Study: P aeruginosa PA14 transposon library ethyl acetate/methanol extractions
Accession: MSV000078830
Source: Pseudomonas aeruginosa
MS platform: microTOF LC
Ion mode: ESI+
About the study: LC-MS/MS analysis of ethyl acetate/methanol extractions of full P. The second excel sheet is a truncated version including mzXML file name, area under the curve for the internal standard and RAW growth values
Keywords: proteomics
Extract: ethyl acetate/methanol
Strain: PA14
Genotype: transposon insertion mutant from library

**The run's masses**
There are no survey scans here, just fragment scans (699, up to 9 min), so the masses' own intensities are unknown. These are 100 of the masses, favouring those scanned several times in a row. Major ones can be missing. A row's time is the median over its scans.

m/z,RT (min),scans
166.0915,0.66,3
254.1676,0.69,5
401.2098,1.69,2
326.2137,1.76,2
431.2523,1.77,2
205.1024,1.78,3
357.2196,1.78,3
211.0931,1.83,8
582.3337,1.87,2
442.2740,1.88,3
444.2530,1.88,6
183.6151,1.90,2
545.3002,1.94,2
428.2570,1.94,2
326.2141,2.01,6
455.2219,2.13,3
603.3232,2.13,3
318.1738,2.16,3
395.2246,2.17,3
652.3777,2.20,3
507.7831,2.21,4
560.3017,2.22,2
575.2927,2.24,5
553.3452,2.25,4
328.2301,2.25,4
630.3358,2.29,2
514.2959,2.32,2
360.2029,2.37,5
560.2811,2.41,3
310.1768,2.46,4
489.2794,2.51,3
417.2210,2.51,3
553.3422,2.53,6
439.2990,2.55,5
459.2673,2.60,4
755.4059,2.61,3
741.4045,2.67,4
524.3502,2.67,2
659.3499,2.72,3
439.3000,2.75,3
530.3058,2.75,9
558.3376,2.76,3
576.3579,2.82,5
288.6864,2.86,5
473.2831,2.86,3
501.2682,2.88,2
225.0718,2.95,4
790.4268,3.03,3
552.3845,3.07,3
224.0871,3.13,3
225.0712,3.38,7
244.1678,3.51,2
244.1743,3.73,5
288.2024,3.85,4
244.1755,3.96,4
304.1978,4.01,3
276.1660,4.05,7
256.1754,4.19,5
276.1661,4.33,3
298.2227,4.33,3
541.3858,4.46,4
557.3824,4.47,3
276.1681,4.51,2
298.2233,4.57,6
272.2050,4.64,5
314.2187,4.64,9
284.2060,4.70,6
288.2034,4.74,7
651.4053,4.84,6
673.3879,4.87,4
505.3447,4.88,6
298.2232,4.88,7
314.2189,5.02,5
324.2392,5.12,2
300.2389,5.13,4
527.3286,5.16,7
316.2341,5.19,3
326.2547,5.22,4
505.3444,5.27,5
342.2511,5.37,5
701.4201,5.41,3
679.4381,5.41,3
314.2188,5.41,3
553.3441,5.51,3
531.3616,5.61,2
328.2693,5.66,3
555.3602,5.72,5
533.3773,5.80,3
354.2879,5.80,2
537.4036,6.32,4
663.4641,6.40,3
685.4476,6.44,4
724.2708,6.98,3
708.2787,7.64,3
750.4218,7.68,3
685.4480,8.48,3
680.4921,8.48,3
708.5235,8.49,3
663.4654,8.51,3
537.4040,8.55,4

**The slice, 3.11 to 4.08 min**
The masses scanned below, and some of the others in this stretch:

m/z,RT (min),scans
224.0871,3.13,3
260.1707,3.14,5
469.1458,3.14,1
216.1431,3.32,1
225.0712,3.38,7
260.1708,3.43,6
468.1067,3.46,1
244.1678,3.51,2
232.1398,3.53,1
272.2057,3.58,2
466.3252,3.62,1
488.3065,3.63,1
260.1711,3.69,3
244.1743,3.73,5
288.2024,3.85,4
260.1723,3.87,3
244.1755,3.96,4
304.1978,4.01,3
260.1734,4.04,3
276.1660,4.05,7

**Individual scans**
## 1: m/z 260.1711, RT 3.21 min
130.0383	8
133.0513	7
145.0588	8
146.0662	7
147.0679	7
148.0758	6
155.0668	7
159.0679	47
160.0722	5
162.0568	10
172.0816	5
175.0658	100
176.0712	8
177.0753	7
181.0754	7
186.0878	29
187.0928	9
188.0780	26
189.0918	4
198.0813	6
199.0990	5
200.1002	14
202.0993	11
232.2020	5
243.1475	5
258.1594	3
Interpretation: Reads as calcium adduct ion (CaC15H26N+). This scan alone may not settle the call.

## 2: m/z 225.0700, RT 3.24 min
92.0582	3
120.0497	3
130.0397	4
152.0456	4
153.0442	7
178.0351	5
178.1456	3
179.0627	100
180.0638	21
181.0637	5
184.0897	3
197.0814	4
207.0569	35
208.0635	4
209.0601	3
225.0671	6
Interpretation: Precursor loses H2O to 207.0569, CH2O2 to 179.0627. C13H8N2O2, seen as [M+H]+; assigned to phenazine-1-carboxylic acid, O=C(O)c1cccc2nc3ccccc3nc12.

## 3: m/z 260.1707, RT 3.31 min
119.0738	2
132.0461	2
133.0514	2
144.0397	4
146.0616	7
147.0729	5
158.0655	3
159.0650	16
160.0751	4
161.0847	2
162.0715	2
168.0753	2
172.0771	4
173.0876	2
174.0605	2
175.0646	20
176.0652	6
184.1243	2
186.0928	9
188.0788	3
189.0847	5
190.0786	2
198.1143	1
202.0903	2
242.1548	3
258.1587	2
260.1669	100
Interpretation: Reads as calcium adduct ion (CaC15H26N+). This scan alone may not settle the call.

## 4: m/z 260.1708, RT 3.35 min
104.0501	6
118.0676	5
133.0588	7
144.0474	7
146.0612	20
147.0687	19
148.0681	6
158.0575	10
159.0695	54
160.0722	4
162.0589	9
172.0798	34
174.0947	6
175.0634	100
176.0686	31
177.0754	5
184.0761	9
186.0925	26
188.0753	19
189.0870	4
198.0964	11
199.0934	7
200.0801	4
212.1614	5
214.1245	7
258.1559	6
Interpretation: Reads as calcium adduct ion (CaC15H26N+). This scan alone may not settle the call.

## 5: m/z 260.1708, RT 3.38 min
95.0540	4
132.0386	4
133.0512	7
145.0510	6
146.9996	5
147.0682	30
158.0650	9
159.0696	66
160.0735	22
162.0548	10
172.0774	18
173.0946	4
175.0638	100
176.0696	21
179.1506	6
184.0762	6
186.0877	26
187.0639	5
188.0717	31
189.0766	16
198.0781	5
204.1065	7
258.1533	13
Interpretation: Reads as calcium adduct ion (CaC15H26N+).

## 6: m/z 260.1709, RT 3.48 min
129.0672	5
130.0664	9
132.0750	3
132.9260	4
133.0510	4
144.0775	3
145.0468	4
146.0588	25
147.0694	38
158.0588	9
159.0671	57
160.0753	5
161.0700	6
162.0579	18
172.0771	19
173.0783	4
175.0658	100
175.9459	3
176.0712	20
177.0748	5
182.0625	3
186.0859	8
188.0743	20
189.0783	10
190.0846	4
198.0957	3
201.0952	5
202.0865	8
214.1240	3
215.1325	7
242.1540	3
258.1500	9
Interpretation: Reads as calcium adduct ion (CaC15H26N+). This scan alone may not settle the call.

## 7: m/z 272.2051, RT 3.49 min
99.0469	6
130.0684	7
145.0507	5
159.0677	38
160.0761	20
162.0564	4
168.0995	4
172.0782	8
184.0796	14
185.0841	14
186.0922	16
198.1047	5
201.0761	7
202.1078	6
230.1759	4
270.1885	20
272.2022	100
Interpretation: Fragment formulas: 186.0922 C12H12NO+, 160.0761 C10H10NO+. Tentative composition C18H26NO+.

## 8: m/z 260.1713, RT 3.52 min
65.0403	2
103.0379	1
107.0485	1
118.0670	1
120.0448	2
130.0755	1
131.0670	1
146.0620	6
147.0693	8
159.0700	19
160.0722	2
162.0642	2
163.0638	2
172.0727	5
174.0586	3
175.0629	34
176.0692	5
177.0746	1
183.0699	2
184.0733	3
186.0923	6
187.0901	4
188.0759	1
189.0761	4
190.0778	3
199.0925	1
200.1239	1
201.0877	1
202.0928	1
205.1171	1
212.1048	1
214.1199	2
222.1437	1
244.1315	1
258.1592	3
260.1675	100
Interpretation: Reads as calcium adduct ion (CaC15H26N+). This scan alone may not settle the call.

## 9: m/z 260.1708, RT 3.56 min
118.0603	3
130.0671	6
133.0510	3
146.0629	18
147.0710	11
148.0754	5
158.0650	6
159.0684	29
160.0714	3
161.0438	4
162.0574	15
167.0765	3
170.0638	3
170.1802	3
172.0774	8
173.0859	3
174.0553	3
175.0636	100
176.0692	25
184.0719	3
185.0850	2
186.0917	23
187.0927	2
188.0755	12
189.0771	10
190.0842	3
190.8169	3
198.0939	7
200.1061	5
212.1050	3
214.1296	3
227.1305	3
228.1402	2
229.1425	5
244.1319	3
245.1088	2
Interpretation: Reads as calcium adduct ion (CaC15H26N+).

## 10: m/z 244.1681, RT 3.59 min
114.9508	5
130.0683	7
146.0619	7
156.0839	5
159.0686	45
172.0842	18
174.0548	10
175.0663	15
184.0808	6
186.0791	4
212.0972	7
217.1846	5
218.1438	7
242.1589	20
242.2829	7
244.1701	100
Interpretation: Tentative composition C16H22NO+.

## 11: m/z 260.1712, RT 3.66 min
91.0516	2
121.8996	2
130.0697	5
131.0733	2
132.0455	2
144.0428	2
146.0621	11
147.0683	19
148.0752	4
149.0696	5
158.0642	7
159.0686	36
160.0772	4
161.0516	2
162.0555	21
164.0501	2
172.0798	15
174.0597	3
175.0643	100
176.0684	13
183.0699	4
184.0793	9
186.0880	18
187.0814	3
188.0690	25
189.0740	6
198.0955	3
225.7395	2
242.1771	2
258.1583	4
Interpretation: Reads as calcium adduct ion (CaC15H26N+). This scan alone may not settle the call.

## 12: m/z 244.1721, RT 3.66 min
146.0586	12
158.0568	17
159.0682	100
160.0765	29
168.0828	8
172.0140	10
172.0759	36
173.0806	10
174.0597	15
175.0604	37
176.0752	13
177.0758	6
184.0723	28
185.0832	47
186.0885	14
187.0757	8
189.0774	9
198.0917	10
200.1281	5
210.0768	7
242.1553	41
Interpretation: Peaks explained: 172.0759 C11H10NO+, 160.0765 C10H10NO+, 146.0586 C9H8NO+. C16H21NO, seen as [M+H]+; assigned to HHQ, CCCCCCCc1cc(=O)c2ccccc2[nH]1.

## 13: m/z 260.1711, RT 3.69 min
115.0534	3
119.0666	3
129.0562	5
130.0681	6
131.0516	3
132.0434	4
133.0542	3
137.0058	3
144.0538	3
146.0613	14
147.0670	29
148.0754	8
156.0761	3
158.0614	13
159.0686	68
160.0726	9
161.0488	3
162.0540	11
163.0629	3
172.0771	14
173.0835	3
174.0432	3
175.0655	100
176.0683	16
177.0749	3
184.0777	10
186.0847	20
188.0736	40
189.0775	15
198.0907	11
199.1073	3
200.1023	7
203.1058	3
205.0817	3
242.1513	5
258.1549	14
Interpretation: Reads as calcium adduct ion (CaC15H26N+).

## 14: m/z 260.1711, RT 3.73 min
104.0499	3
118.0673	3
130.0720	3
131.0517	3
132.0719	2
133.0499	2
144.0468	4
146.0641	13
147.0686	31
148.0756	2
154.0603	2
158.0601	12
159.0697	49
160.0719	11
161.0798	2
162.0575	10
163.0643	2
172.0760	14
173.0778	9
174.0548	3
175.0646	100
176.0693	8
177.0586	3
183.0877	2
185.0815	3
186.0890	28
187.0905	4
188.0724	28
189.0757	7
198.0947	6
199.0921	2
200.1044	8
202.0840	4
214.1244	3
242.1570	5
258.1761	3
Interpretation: Reads as calcium adduct ion (CaC15H26N+). This scan alone may not settle the call.

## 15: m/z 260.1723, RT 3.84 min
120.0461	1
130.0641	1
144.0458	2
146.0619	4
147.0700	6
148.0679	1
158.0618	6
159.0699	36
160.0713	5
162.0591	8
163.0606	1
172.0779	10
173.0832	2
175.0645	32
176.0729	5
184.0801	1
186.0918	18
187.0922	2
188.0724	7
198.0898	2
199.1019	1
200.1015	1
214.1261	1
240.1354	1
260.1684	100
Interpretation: Reads as calcium adduct ion (CaC15H26N+).

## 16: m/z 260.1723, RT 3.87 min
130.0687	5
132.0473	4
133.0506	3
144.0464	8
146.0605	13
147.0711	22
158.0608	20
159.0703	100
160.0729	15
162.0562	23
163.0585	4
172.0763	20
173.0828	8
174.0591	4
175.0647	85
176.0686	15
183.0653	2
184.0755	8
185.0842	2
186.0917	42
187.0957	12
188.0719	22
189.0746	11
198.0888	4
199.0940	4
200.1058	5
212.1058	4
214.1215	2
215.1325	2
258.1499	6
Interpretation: Reads as calcium adduct ion (CaC15H26N+).

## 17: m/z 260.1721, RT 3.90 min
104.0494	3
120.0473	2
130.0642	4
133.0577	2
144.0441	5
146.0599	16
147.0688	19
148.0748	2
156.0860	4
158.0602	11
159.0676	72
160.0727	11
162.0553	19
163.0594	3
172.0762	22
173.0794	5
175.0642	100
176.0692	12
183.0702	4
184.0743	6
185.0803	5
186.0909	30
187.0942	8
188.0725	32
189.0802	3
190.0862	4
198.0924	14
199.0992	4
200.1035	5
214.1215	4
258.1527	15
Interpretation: Reads as calcium adduct ion (CaC15H26N+).

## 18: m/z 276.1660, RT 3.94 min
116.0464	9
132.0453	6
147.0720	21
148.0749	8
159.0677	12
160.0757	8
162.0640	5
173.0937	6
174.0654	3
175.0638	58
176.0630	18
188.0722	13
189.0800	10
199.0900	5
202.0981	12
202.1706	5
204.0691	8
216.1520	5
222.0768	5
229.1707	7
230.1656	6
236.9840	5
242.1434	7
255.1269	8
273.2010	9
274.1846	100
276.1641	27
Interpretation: Reads as calcium adduct ion (CaC15H26NO+). This scan alone may not settle the call.

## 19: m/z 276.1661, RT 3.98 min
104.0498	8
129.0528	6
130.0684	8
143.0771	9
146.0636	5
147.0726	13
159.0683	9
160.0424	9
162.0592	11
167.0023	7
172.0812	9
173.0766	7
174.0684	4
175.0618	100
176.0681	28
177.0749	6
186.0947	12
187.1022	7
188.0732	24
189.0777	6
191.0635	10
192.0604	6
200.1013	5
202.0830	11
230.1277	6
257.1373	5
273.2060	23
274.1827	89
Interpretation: Reads as calcium adduct ion (CaC15H26NO+). This scan alone may not settle the call.

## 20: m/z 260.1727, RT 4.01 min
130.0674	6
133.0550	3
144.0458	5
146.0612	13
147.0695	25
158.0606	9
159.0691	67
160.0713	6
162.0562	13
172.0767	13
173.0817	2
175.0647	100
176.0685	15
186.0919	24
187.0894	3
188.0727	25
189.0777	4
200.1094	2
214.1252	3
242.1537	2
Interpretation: Reads as calcium adduct ion (CaC15H26N+).

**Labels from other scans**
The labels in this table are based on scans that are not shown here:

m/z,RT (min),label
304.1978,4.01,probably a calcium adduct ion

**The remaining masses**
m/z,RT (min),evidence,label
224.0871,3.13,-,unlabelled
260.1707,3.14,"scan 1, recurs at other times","probably a calcium adduct ion (perhaps background, or a peak's tail)"
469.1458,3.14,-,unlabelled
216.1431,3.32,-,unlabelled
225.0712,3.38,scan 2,"likely phenazine-1-carboxylic acid, C13H8N2O2 [M+H]+"
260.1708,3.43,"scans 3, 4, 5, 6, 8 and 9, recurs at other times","probably a calcium adduct ion (perhaps background, or a peak's tail)"
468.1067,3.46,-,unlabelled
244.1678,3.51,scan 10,tentatively C16H22NO+
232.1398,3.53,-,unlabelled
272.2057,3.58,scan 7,tentatively C18H26NO+
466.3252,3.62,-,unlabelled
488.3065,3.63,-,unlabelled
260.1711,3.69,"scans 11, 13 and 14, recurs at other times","probably a calcium adduct ion (perhaps background, or a peak's tail)"
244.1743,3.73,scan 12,"likely HHQ, C16H21NO [M+H]+"
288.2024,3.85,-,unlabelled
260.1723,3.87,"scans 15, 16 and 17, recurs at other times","probably a calcium adduct ion (perhaps background, or a peak's tail)"
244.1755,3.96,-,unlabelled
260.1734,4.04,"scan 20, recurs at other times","probably a calcium adduct ion (perhaps background, or a peak's tail)"
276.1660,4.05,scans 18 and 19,probably a calcium adduct ion